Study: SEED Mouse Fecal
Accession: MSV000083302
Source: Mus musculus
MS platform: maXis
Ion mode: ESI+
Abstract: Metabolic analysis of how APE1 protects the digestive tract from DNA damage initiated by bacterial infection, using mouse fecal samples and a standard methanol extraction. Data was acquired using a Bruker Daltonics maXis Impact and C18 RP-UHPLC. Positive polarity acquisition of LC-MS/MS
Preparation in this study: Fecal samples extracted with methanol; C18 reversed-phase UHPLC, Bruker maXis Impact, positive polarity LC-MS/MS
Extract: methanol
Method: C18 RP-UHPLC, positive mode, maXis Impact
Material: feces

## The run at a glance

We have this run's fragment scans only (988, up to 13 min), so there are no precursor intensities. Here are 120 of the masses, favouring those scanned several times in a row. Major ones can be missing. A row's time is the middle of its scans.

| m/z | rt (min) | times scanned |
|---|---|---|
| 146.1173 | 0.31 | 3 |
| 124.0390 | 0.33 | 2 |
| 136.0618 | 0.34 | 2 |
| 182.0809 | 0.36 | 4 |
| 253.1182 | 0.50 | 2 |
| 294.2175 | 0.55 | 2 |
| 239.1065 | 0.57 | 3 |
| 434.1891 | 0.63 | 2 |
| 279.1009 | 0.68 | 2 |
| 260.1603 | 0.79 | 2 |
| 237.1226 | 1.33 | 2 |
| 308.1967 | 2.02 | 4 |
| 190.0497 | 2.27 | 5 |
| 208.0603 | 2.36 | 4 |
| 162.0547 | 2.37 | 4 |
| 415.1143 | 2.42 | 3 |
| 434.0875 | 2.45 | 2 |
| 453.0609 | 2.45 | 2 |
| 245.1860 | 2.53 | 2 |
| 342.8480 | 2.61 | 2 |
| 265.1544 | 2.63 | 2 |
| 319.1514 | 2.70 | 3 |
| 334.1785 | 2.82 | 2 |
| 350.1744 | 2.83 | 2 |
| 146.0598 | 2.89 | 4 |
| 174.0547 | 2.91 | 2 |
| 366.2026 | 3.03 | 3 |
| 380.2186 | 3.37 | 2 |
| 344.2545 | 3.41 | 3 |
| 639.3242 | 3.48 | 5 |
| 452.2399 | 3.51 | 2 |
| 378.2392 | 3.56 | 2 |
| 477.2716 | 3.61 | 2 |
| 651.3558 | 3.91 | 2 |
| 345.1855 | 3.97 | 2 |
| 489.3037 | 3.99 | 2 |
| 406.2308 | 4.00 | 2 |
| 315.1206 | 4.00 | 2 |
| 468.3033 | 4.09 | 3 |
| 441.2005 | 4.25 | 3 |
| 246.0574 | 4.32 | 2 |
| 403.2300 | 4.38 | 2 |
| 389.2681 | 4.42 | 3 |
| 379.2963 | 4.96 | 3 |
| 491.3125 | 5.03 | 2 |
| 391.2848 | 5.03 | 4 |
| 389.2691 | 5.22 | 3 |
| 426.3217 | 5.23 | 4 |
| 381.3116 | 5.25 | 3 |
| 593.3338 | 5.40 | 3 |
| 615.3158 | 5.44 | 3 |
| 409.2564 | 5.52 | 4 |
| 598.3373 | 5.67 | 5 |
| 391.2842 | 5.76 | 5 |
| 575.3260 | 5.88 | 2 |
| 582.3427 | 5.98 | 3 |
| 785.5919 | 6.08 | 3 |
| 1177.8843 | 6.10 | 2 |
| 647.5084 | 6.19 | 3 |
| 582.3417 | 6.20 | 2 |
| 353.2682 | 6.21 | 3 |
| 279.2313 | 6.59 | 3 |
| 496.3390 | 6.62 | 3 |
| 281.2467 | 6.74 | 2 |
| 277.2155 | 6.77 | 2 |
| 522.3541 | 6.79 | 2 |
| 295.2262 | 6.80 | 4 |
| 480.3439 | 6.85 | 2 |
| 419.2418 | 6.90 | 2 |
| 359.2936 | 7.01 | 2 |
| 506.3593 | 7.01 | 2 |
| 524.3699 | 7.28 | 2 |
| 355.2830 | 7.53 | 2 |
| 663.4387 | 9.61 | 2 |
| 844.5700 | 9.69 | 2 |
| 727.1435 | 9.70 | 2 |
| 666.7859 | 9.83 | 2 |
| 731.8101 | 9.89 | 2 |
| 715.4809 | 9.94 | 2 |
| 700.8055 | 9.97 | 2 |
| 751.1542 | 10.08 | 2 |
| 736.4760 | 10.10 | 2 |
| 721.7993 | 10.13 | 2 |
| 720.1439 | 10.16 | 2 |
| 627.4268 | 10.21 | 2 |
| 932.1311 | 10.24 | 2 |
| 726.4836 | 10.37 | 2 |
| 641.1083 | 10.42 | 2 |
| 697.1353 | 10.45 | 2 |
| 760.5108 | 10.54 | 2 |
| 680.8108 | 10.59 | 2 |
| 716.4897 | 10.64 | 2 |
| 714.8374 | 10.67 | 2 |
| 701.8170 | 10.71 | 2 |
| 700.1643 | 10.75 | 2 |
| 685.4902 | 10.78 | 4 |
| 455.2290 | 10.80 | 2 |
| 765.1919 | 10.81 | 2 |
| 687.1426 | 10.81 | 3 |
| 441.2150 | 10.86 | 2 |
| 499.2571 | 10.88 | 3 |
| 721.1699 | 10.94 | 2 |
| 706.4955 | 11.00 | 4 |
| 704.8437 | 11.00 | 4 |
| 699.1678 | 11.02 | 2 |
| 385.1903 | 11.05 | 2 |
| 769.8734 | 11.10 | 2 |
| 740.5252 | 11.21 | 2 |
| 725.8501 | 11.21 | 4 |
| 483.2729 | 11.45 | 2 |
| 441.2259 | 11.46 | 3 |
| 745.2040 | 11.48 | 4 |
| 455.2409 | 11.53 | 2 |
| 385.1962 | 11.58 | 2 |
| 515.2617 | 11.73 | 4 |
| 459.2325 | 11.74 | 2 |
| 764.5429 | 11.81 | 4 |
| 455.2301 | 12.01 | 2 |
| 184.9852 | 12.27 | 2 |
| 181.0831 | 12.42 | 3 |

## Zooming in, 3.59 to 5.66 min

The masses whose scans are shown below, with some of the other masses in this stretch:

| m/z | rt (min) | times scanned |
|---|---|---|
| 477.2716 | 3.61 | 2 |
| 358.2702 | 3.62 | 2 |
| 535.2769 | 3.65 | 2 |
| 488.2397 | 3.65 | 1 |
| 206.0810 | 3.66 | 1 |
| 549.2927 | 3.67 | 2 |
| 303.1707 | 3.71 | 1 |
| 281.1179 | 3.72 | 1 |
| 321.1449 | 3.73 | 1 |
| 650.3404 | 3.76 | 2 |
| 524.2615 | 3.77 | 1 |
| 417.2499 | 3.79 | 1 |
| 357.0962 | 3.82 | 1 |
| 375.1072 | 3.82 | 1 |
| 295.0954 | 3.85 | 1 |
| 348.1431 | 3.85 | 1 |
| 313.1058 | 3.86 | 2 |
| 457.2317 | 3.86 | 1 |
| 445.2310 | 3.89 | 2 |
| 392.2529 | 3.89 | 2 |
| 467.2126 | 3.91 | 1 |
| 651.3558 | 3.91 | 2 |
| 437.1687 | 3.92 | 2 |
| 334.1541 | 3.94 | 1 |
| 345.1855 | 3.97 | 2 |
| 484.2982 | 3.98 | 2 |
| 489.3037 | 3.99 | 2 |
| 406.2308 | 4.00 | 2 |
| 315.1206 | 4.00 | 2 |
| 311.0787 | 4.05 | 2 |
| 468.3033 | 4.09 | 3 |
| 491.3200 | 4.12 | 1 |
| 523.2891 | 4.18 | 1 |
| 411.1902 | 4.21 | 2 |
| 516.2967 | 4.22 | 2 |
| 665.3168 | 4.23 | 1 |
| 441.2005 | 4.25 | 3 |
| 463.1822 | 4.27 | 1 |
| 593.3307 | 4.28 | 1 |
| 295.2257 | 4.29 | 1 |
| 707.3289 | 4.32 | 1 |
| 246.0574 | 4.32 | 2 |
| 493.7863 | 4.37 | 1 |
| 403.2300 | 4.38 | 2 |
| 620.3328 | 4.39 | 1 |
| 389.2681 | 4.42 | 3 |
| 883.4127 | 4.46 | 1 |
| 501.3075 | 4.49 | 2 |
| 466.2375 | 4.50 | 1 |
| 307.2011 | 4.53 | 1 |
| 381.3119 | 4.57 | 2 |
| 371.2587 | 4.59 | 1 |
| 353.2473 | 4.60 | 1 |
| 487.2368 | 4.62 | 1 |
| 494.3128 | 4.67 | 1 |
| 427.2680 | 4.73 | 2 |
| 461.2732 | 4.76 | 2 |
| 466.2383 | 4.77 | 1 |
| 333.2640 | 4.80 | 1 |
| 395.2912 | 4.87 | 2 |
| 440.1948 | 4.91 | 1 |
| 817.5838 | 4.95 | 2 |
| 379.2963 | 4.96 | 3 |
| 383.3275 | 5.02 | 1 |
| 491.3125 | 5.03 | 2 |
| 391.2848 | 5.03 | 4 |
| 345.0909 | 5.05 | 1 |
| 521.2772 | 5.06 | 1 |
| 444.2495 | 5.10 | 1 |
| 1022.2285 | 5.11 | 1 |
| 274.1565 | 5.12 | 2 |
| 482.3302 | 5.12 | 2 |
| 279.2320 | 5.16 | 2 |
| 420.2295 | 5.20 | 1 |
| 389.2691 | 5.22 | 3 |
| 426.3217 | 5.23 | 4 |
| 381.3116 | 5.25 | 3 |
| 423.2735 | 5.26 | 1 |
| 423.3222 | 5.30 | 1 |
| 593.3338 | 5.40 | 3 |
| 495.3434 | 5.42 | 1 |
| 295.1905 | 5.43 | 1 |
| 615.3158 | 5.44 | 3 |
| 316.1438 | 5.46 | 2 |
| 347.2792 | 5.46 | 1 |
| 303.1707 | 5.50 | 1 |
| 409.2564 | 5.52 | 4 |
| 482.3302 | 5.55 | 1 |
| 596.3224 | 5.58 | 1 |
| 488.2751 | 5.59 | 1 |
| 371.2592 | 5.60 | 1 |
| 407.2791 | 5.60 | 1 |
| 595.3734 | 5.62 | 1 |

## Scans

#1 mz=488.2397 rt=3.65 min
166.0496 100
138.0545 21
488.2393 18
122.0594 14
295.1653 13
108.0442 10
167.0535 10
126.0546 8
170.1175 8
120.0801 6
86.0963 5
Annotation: Small ions: 170.1175 C9H16NO2+, 120.0801 C8H10N+.

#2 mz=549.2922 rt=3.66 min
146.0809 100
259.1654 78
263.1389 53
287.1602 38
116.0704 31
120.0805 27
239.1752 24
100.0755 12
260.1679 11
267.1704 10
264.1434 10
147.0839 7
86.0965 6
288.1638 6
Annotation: Ion formula probably C27H41N4O8+. (p = 0.63).
Peaks: m/z 86.0965 C5H12N+ | m/z 100.0755 C5H10NO+ | m/z 116.0704 C5H10NO2+ | m/z 120.0805 C8H10N+ | m/z 146.0809 C6H12NO3+ | m/z 239.1752 C13H23N2O2+ | m/z 259.1654 C12H23N2O4+ | m/z 263.1389 C14H19N2O3+ | m/z 267.1704 C14H23N2O3+ | m/z 287.1602 C13H23N2O5+

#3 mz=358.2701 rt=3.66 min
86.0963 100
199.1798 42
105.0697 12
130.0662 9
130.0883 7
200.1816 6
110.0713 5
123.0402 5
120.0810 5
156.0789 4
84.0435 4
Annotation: Likely formula C18H35N3O4 ([M+H]+, ion C18H36N3O4+). This scan alone may not settle the call. (p = 0.92).
Peaks: m/z 84.0435 C4H6NO+ | m/z 86.0963 C5H12N+ | m/z 105.0697 C8H9+ | m/z 110.0713 C5H8N3+ | m/z 120.0810 C8H10N+ | m/z 199.1798 C11H23N2O+ (loss of C7H13NO3)
Ranked candidates for C18H35N3O4 [M+H]+: Leu-leu-leu, CC(C)CC(N)C(=O)NC(CC(C)C)C(=O)NC(CC(C)C)C(=O)O 12% | Leu-Leu-Ile, CCC(C)C(NC(=O)C(CC(C)C)NC(=O)C(N)CC(C)C)C(=O)O 3% | Ile-Ile-Ile, CCC(C)C(N)C(=O)NC(C(=O)NC(C(=O)O)C(C)CC)C(C)CC 3% | something else 82%

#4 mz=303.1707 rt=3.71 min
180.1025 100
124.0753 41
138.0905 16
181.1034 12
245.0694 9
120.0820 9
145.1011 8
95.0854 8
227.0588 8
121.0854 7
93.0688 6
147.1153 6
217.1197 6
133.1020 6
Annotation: Ion formula probably C17H23N2O3+. This scan alone may not settle the call.

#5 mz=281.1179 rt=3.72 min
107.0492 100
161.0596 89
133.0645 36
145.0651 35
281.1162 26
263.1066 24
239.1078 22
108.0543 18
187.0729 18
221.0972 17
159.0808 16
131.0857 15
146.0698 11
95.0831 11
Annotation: The ion is C18H17O3+. (p = 1.00).
Peaks: m/z 107.0492 C7H7O+ (loss of C11H10O2) | m/z 131.0857 C10H11+ (loss of C8H6O3) | m/z 133.0645 C9H9O+ (loss of C9H8O2) | m/z 145.0651 C10H9O+ (loss of C8H8O2) | m/z 159.0808 C11H11O+ (loss of C7H6O2) | m/z 161.0596 C10H9O2+ (loss of C8H8O) | m/z 263.1066 C18H15O2+ (loss of H2O) | m/z 281.1162 C18H17O3+ precursor
Ranked candidates: Enterolactone, O=C1OCC(Cc2cccc(O)c2)C1Cc1cccc(O)c1 as [M+H-H2O]+ 24% | O=CC(=Cc1ccc(O)cc1)CC=Cc1ccc(O)cc1 as [M+H]+ 9% | something else 67%

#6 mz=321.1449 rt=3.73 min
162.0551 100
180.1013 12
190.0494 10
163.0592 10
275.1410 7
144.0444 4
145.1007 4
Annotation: Ion formula probably C16H21N2O5+. (p = 0.74).
Peaks: m/z 144.0444 C9H6NO+ (loss of C7H15NO4) | m/z 145.1007 C11H13+ (loss of C5H8N2O5) | m/z 162.0551 C9H8NO2+ (loss of C7H13NO3) | m/z 180.1013 C10H14NO2+ (loss of C6H7NO3) | m/z 190.0494 C10H8NO3+ (loss of C6H13NO2)

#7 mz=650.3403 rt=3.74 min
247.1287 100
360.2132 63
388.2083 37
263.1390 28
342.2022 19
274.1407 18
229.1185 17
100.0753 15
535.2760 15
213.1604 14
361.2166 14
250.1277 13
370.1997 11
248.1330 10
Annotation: Likely formula C31H47N5O10 ([M+H]+, ion C31H48N5O10+). (p = 0.80). Likely class: Carboxylic acids and derivatives.
Peaks: m/z 100.0753 C5H10NO+ | m/z 229.1185 C10H17N2O4+ | m/z 247.1287 C10H19N2O5+ | m/z 263.1390 C14H19N2O3+ | m/z 342.2022 C16H28N3O5+ | m/z 370.1997 C22H28NO4+ | m/z 535.2760 C26H39N4O8+ (loss of C5H9NO2)

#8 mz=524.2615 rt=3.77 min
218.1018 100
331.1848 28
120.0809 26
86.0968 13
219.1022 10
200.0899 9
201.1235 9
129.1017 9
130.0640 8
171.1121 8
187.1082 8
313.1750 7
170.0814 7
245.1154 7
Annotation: Small ions: 170.0814 C8H12NO3+, 130.0640 C9H8N+, 120.0809 C8H10N+, 86.0968 C5H12N+.

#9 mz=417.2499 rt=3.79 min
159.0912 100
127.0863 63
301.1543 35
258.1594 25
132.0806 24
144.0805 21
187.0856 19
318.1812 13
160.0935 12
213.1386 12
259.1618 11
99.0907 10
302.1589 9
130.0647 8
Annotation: Likely formula C22H32N4O4 ([M+H]+, ion C22H33N4O4+). (p = 0.99). Likely class: Polypeptides.
Peaks: m/z 99.0907 C5H11N2+ | m/z 127.0863 C6H11N2O+ | m/z 130.0647 C9H8N+ | m/z 132.0806 C9H10N+ | m/z 144.0805 C10H10N+ | m/z 159.0912 C10H11N2+ | m/z 187.0856 C11H11N2O+ | m/z 213.1386 C14H17N2+ | m/z 258.1594 C15H20N3O+ (loss of C7H13NO3) | m/z 301.1543 C17H21N2O3+ (loss of C5H12N2O) | m/z 318.1812 C17H24N3O3+ (loss of C5H9NO)
Ranked candidates for C22H32N4O4 [M+H]+: CC(C)CC(NC(=O)C(Cc1c[nH]c2ccccc12)NC(=O)C(N)C(C)C)C(=O)O 8% | CCC(C)C(NC(=O)C(Cc1c[nH]c2ccccc12)NC(=O)C(N)C(C)C)C(=O)O 5% | something else 87%

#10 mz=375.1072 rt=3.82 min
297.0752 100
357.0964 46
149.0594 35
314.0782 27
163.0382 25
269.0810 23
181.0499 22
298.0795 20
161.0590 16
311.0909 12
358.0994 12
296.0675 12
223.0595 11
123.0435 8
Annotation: Likely formula C19H18O8 ([M+H]+, ion C19H19O8+). (p = 0.89).
Peaks: m/z 149.0594 C9H9O2+ | m/z 161.0590 C10H9O2+ | m/z 163.0382 C9H7O3+ | m/z 181.0499 C9H9O4+ (loss of C10H10O4) | m/z 223.0595 C11H11O5+ (loss of C8H8O3) | m/z 269.0810 C16H13O4+ (loss of C3H6O4) | m/z 296.0675 C17H12O5+• | m/z 297.0752 C17H13O5+ (loss of C2H6O3) | m/z 311.0909 C18H15O5+ (loss of CH2O2 + H2O) | m/z 314.0782 C17H14O6+• | m/z 357.0964 C19H17O7+ (loss of H2O)

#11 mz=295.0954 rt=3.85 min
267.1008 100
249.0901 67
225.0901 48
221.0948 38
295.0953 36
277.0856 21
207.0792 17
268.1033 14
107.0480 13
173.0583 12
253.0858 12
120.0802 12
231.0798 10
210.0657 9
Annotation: Losses from the precursor: H2O to 277.0856, CO to 267.1008, CH2O2 to 249.0901, C2H2O3 to 221.0948. Candidate ion formulas, none certain: C18H15O4+ 0.77; C10H19N2O6S+ 0.23. Top candidate: [M+H]+ of C18H14O4. If C18H15O4+: peaks explained: 277.0856 C18H13O3+, 267.1008 C17H15O3+, 253.0858 C16H13O3+, 249.0901 C17H13O2+, 231.0798 C17H11O+, 225.0901 C15H13O2+, 221.0948 C16H13O+, 207.0792 C15H11O+, 173.0583 C11H9O2+, 107.0480 C7H7O+. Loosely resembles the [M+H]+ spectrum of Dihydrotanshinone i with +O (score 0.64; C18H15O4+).

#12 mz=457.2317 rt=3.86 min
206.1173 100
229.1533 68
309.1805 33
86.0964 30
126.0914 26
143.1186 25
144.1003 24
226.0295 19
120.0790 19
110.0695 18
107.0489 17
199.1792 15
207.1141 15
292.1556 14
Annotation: Small ions: 126.0914 C7H12NO+, 86.0964 C5H12N+.

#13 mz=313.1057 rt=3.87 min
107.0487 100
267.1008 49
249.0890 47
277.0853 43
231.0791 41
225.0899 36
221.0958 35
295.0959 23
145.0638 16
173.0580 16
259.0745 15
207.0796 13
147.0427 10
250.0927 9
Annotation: Likely formula C18H16O5 ([M+H]+, ion C18H17O5+). (p = 0.90).
Peaks: m/z 107.0487 C7H7O+ | m/z 145.0638 C10H9O+ (loss of C8H8O4) | m/z 147.0427 C9H7O2+ (loss of C9H10O3) | m/z 173.0580 C11H9O2+ (loss of C7H8O3) | m/z 207.0796 C15H11O+ (loss of C3H6O4) | m/z 221.0958 C16H13O+ (loss of C2H4O4) | m/z 225.0899 C15H13O2+ (loss of C3H4O3) | m/z 231.0791 C17H11O+ | m/z 249.0890 C17H13O2+ (loss of CH2O2 + H2O) | m/z 259.0745 C18H11O2+ (loss of 3 H2O) | m/z 267.1008 C17H15O3+ (loss of CH2O2) | m/z 277.0853 C18H13O3+ (loss of 2 H2O) | m/z 295.0959 C18H15O4+ (loss of H2O)

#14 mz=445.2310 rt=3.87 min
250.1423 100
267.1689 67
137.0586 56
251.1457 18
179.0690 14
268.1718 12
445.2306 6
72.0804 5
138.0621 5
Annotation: [M+H]+ of C24H32N2O6; best candidate, uncertain: JBIR-94, COc1cc(CCC(=O)NCCCCNC(=O)CCc2ccc(O)c(OC)c2)ccc1O. (p = 0.69). Likely class: Phenols.
Peaks: m/z 72.0804 C4H10N+ | m/z 137.0586 C8H9O2+ | m/z 179.0690 C10H11O3+ | m/z 250.1423 C14H20NO3+ (loss of C10H13NO3) | m/z 267.1689 C14H23N2O3+ (loss of C10H10O3) | m/z 445.2306 C24H33N2O6+ precursor
Ranked candidates for C24H32N2O6 [M+H]+: JBIR-94, COc1cc(CCC(=O)NCCCCNC(=O)CCc2ccc(O)c(OC)c2)ccc1O 69% | something else 31%

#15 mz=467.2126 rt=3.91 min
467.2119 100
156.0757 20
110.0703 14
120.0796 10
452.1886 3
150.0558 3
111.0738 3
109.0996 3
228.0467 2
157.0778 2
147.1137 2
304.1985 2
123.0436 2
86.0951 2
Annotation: Comes out with scan 14, and the two masses fit one molecule, C24H32N2O6, as [M+H]+ there and [M+Na]+ here. So this ion is probably C24H32N2NaO6+.
Peaks: m/z 86.0951 C5H12N+ | m/z 120.0796 C8H10N+ | m/z 228.0467 C7H11NNaO6+ | m/z 452.1886 C23H29N2NaO6+•

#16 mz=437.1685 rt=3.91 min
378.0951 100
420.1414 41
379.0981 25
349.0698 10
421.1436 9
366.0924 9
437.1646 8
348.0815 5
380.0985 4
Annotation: Losses from the precursor: NH3 to 420.1414, C3H9N to 378.0951.

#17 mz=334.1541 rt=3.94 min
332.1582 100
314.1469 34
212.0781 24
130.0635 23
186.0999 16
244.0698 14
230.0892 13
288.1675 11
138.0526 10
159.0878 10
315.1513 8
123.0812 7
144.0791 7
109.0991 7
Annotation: The ion is C20H20N3O2+. This scan alone may not settle the call. Some main peaks are unassigned, so the spectrum may be mixed.

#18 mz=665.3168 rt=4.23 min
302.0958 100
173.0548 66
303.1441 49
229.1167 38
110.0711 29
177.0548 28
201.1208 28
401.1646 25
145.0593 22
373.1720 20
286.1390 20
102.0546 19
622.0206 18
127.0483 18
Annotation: Small ions: 173.0548 C6H9N2O4+, 145.0593 C5H9N2O3+, 102.0546 C4H8NO2+.

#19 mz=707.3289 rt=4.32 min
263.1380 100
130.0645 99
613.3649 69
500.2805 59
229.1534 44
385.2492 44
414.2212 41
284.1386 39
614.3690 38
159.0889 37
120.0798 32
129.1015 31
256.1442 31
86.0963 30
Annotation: Small ions: 130.0645 C9H8N+, 120.0798 C8H10N+, 86.0963 C5H12N+.

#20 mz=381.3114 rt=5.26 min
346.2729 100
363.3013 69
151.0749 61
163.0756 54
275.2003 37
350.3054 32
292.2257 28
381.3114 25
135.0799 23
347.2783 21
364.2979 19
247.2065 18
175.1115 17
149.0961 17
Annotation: Ion formula probably C22H41N2O3+. (p = 0.55).
Peaks: m/z 135.0799 C9H11O+ | m/z 149.0961 C10H13O+ | m/z 151.0749 C9H11O2+ | m/z 163.0756 C10H11O2+ | m/z 175.1115 C12H15O+ | m/z 292.2257 C18H30NO2+ (loss of C4H11NO) | m/z 346.2729 C22H36NO2+ (loss of H2O + NH3) | m/z 363.3013 C22H39N2O2+ (loss of H2O) | m/z 381.3114 C22H41N2O3+ precursor

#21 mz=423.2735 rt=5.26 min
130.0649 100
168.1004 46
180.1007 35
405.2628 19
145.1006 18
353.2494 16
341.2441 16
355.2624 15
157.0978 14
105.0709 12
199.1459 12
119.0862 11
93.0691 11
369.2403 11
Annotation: Ion formula probably C24H39O6+. This scan alone may not settle the call.

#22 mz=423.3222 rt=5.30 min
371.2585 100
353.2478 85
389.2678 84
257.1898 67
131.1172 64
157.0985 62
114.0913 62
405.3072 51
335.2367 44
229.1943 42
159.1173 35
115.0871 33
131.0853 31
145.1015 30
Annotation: Small ions: 159.1173 C12H15+, 145.1015 C11H13+, 131.0853 C10H11+, 115.0871 C5H11N2O+, 114.0913 C6H12NO+. Candidate ion formulas, none certain: C24H43N2O4+ 0.09.

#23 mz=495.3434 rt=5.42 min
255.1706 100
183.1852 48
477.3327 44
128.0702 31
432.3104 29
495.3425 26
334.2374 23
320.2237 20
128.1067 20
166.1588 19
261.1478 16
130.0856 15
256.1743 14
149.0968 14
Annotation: Ion formula probably C27H47N2O6+. (p = 0.83).
Peaks: m/z 128.0702 C6H10NO2+ | m/z 128.1067 C7H14NO+ | m/z 130.0856 C6H12NO2+ | m/z 166.1588 C11H20N+ | m/z 183.1852 C11H23N2+ | m/z 255.1706 C13H23N2O3+ | m/z 261.1478 C16H21O3+ | m/z 334.2374 C20H32NO3+ (loss of C7H15NO3) | m/z 432.3104 C26H42NO4+ (loss of CH5NO2) | m/z 477.3327 C27H45N2O5+ (loss of H2O) | m/z 495.3425 C27H47N2O6+ precursor

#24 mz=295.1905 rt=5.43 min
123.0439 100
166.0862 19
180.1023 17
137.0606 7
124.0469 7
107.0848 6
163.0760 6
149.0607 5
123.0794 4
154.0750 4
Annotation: Likely formula C17H26O4 ([M+H]+, ion C17H27O4+). This scan alone may not settle the call. (p = 0.71).
Peaks: m/z 107.0848 C8H11+ (loss of C9H16O4) | m/z 123.0794 C8H11O+ (loss of C9H16O3)

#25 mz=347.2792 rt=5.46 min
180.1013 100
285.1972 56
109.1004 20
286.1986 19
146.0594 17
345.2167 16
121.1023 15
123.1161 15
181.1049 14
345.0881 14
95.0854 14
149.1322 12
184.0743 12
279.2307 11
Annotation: The ion is C19H39O5+. This scan alone may not settle the call. Some main peaks are unassigned, so the spectrum may be mixed.

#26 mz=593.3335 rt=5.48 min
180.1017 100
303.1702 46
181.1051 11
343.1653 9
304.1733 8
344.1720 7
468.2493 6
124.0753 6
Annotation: [M+H]+ of C33H44N4O6; best candidate, uncertain: Urobilinogen, CCC1=C(C)C(Cc2[nH]c(Cc3[nH]c(CC4NC(=O)C(C)=C4CC)c(C)c3CCC(=O)O)c(CCC(=O)O)c2C)NC1=O. (p = 0.65).
Peaks: m/z 124.0753 C7H10NO+ | m/z 180.1017 C10H14NO2+ | m/z 303.1702 C17H23N2O3+ | m/z 343.1653 C19H23N2O4+
Ranked candidates for C33H44N4O6 [M+H]+: Urobilinogen, CCC1=C(C)C(Cc2[nH]c(Cc3[nH]c(CC4NC(=O)C(C)=C4CC)c(C)c3CCC(=O)O)c(CCC(=O)O)c2C)NC1=O 65% | CCC1=C(C)C(Cc2[nH]c(Cc3[nH]c(CC4NC(=O)C(CC)=C4C)c(C)c3CCC(=O)O)c(CCC(=O)O)c2C)NC1=O 6% | something else 29%

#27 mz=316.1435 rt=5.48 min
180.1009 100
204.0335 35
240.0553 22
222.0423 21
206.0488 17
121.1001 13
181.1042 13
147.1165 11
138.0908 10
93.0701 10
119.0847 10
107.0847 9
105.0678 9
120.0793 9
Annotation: Small ions: 147.1165 C11H15+, 121.1001 C9H13+, 119.0847 C9H11+, 107.0847 C8H11+, 93.0701 C7H9+.

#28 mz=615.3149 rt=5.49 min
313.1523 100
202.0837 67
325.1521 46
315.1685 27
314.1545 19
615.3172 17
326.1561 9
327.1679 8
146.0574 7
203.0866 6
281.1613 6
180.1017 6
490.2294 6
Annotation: Appears at about the same time as scan 26, and together they fit one molecule, C33H44N4O6, as [M+H]+ there and [M+Na]+ here. Likely Urobilinogen, CCC1=C(C)C(Cc2[nH]c(Cc3[nH]c(CC4NC(=O)C(C)=C4CC)c(C)c3CCC(=O)O)c(CCC(=O)O)c2C)NC1=O (C33H44N4O6, [M+Na]+). (p = 0.71). Likely class: Tetrapyrroles and derivatives.
Peaks: m/z 146.0574 C7H9NNaO+ | m/z 180.1017 C10H14NO2+ | m/z 202.0837 C10H13NNaO2+ | m/z 615.3172 C33H44N4NaO6+ precursor
Ranked candidates for C33H44N4O6 [M+Na]+: Urobilinogen, CCC1=C(C)C(Cc2[nH]c(Cc3[nH]c(CC4NC(=O)C(C)=C4CC)c(C)c3CCC(=O)O)c(CCC(=O)O)c2C)NC1=O 71% | CCC1=C(C)C(Cc2[nH]c(Cc3[nH]c(CC4NC(=O)C(CC)=C4C)c(C)c3CCC(=O)O)c(CCC(=O)O)c2C)NC1=O 8% | something else 21%

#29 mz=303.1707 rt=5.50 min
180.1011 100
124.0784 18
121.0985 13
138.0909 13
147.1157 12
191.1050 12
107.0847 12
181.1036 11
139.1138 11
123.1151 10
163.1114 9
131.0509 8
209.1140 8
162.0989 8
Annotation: Ion formula probably C17H23N2O3+. This scan alone may not settle the call. (p = 0.60).
Peaks: m/z 107.0847 C8H11+ (loss of C9H12N2O3) | m/z 138.0909 C8H12NO+ (loss of C9H11NO2) | m/z 147.1157 C11H15+ (loss of C6H8N2O3) | m/z 163.1114 C11H15O+ (loss of C6H8N2O2) | m/z 180.1011 C10H14NO2+ (loss of C7H9NO) | m/z 191.1050 C12H15O2+ (loss of C5H8N2O)

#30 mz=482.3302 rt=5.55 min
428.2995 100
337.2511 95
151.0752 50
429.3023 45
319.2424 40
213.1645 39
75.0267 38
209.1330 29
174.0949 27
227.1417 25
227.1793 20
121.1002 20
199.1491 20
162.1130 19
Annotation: Likely formula C27H47NO4S ([M+H]+, ion C27H48NO4S+). (p = 0.94). Likely class: Steroids and steroid derivatives.
Peaks: m/z 75.0267 C3H7S+ | m/z 121.1002 C9H13+ | m/z 151.0752 C9H11O2+ | m/z 174.0949 C8H16NOS+ | m/z 209.1330 C16H17+ | m/z 227.1417 C16H19O+ | m/z 227.1793 C17H23+ | m/z 337.2511 C24H33O+
Ranked candidates for C27H47NO4S [M+H]+: CSCCNC(=O)CCC(C)C1CCC2C3C(O)CC4CC(O)CCC4(C)C3CC(O)C12C 52% | CSCCNC(=O)CCC(C)C1CCC2C3C(O)C(O)C4CC(O)CCC4(C)C3CCC12C 9% | something else 39%

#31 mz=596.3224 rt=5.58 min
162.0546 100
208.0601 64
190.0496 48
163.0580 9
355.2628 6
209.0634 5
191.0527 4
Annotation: Candidate ion formulas, none certain: C31H50NO8S+ 0.22.

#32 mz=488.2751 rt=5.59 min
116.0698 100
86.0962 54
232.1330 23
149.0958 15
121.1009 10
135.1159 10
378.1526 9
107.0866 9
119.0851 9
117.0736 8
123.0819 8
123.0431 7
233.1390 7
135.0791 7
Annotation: Likely formula C26H37N3O6 ([M+H]+, ion C26H38N3O6+). (p = 0.75). Likely class: Carboxylic acids and derivatives.
Peaks: m/z 86.0962 C5H12N+ | m/z 116.0698 C5H10NO2+ | m/z 119.0851 C9H11+ | m/z 121.1009 C9H13+ | m/z 135.0791 C9H11O+ | m/z 135.1159 C10H15+ | m/z 149.0958 C10H13O+ | m/z 232.1330 C14H18NO2+

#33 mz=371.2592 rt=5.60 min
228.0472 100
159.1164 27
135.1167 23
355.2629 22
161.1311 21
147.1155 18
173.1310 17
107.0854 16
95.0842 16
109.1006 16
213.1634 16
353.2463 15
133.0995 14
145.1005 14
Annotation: The ion is C24H35O3+. (p = 0.99). Likely class: Steroids and steroid derivatives. Possibly formed in the source.
Peaks: m/z 95.0842 C7H11+ | m/z 107.0854 C8H11+ | m/z 109.1006 C8H13+ | m/z 135.1167 C10H15+ | m/z 145.1005 C11H13+ | m/z 147.1155 C11H15+ | m/z 159.1164 C12H15+ | m/z 161.1311 C12H17+ | m/z 173.1310 C13H17+ (loss of C11H18O3) | m/z 213.1634 C16H21+ (loss of C8H14O3) | m/z 353.2463 C24H33O2+ (loss of H2O)

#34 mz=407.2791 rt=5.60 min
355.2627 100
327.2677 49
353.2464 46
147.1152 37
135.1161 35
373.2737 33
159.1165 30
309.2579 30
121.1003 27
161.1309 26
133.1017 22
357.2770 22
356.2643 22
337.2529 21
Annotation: The ion is C24H39O5+. (p = 1.00). Likely class: Steroids and steroid derivatives.
Peaks: m/z 121.1003 C9H13+ | m/z 133.1017 C10H13+ | m/z 135.1161 C10H15+ | m/z 147.1152 C11H15+ | m/z 159.1165 C12H15+ | m/z 161.1309 C12H17+ | m/z 309.2579 C23H33+ | m/z 327.2677 C23H35O+ (loss of CH4O4) | m/z 353.2464 C24H33O2+ (loss of 3 H2O)

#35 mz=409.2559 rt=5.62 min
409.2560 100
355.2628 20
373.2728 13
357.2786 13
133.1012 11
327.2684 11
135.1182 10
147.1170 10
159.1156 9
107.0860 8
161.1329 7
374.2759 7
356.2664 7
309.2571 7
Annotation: Ion formula probably C23H37O6+. This scan alone may not settle the call.

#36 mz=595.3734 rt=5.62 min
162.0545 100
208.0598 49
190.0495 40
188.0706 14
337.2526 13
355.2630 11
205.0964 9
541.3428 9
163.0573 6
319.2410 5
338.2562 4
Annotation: Ion formula probably C35H51N2O6+. (p = 0.54).
Peaks: m/z 162.0545 C9H8NO2+ | m/z 188.0706 C11H10NO2+ | m/z 190.0495 C10H8NO3+ | m/z 205.0964 C11H13N2O2+ | m/z 208.0598 C10H10NO4+ | m/z 319.2410 C24H31+ | m/z 337.2526 C24H33O+ | m/z 355.2630 C24H35O2+ | m/z 541.3428 C35H45N2O3+ (loss of 3 H2O)
Ranked candidates for C35H50N2O6 [M+H]+: Trp-CA, CC(CCC(=O)NC(Cc1c[nH]c2ccccc12)C(=O)O)C1CCC2C3C(O)CC4CC(O)CCC4(C)C3CC(O)C12C 7% | CC(CCC(=O)NCCCN1C(=O)c2ccccc2C1=O)C1CCC2C3C(O)CC4CC(O)CCC4(C)C3CC(O)C12C 5% | CC(CCC(=O)NCCCN1C(=O)C(=O)c2ccccc21)C1CCC2C3C(O)CC4CC(O)CCC4(C)C3CC(O)C12C 5% | something else 83%

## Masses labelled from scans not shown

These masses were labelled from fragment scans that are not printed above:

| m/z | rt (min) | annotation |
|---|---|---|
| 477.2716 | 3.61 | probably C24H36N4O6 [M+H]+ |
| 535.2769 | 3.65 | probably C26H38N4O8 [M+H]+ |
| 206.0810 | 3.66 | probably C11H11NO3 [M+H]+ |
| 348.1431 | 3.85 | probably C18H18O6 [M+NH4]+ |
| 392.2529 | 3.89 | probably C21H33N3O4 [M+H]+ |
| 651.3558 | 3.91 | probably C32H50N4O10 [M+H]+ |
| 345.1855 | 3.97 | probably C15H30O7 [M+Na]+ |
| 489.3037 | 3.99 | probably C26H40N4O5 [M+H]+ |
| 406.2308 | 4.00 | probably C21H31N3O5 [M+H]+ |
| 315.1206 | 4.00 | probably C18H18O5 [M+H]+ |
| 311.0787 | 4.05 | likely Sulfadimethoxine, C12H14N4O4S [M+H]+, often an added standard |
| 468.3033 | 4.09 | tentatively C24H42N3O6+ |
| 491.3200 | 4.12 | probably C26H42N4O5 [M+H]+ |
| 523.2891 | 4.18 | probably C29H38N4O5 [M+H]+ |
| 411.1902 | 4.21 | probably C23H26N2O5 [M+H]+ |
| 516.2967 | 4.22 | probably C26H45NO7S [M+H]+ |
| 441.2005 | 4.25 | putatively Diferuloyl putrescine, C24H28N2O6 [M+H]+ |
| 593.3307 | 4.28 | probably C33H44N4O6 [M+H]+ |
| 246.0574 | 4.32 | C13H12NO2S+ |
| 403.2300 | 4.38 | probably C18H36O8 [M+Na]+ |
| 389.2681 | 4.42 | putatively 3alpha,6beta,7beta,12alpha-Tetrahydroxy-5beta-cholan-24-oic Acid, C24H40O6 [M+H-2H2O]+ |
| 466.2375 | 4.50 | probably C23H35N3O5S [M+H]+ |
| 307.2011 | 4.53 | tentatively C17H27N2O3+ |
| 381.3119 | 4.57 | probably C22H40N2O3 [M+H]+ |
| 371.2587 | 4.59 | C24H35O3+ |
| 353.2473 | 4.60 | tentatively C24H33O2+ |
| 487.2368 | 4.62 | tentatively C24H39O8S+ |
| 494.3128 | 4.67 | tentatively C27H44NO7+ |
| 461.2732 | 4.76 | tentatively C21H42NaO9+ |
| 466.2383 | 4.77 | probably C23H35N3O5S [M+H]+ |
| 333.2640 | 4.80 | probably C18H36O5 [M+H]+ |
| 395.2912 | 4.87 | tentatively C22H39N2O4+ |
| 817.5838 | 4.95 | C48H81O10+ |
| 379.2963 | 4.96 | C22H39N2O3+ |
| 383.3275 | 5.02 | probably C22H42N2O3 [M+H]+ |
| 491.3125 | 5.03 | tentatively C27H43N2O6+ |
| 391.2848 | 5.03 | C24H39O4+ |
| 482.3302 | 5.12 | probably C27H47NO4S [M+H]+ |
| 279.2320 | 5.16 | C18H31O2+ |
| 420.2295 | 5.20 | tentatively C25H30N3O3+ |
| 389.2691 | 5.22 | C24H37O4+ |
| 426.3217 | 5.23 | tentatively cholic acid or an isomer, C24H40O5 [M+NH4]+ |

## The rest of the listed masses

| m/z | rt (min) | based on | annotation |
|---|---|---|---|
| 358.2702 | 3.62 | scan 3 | probably C18H35N3O4 [M+H]+ |
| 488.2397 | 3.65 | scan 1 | unknown |
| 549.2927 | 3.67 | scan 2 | tentatively C27H41N4O8+ |
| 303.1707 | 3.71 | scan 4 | tentatively C17H23N2O3+ |
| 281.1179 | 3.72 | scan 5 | C18H17O3+ |
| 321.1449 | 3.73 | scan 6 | tentatively C16H21N2O5+ |
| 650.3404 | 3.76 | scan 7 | probably C31H47N5O10 [M+H]+ |
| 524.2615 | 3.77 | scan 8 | unknown |
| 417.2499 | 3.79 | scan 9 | probably C22H32N4O4 [M+H]+ |
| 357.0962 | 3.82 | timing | probably [M+H-H2O]+ of the molecule that gives 375.1072 (C19H18O8) |
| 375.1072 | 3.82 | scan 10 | probably C19H18O8 [M+H]+ |
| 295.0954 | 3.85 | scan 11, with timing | probably [M+H-2H2O]+ of the molecule that gives 348.1431 (C18H18O6) |
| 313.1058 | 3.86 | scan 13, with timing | probably [M+H-H2O]+ of the molecule that gives 348.1431 (C18H18O6) |
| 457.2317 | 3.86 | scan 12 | unknown |
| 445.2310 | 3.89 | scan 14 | tentatively JBIR-94, C24H32N2O6 [M+H]+ |
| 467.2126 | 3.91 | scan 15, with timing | probably [M+Na]+ of the molecule that gives 445.2310 (tentatively JBIR-94) |
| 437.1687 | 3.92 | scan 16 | unknown |
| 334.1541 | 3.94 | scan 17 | probably C20H20N3O2+ (the spectrum may be mixed) |
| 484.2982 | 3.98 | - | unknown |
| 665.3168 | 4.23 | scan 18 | unknown |
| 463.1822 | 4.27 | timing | probably [M+Na]+ of the molecule that gives 441.2005 (putatively Diferuloyl putrescine) |
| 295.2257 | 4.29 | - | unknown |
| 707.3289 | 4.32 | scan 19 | unknown |
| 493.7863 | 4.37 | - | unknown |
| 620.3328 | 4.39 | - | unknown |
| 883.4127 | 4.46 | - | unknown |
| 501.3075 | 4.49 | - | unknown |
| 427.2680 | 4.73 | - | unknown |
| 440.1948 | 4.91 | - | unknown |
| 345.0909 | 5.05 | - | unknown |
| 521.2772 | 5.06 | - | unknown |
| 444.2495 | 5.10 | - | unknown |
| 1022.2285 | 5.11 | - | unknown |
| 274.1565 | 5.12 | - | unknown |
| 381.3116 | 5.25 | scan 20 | tentatively C22H41N2O3+ |
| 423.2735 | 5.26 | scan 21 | tentatively C24H39O6+ |
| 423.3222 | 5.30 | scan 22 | unknown |
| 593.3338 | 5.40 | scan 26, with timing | probably [M+H]+ of the molecule that gives 615.3158 (likely Urobilinogen) |
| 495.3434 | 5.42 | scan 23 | tentatively C27H47N2O6+ |
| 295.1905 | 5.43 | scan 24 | probably C17H26O4 [M+H]+ |
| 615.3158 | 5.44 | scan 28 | likely Urobilinogen, C33H44N4O6 [M+Na]+ |
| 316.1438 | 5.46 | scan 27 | unknown |
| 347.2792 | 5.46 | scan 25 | probably C19H39O5+ (the spectrum may be mixed) |
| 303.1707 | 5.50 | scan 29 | tentatively C17H23N2O3+ |
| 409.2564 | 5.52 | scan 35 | tentatively C23H37O6+ |
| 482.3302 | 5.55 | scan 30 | probably C27H47NO4S [M+H]+ |
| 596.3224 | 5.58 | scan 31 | unknown |
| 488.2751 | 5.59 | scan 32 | probably C26H37N3O6 [M+H]+ |
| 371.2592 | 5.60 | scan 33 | C24H35O3+ |
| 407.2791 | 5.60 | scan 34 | C24H39O5+ |
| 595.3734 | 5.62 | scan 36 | tentatively C35H51N2O6+ |

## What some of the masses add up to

- At 3.82 min, 2 masses probably come from one molecule, C19H18O8: 375.1072 [M+H]+ and 357.0962 [M+H-H2O]+.
- At 3.85 min, 3 masses probably come from one molecule, C18H18O6: 348.1431 [M+NH4]+, 313.1058 [M+H-H2O]+ and 295.0954 [M+H-2H2O]+.
- At 3.89 min, 2 masses probably come from one molecule, tentatively JBIR-94 (C24H32N2O6): 445.2310 [M+H]+ and 467.2126 [M+Na]+.
- At 4.25 min, 2 masses probably come from one molecule, putatively Diferuloyl putrescine (C24H28N2O6): 441.2005 [M+H]+ and 463.1822 [M+Na]+.
- At 5.44 min, 2 masses probably come from one molecule, likely Urobilinogen (C33H44N4O6): 615.3158 [M+Na]+ and 593.3338 [M+H]+.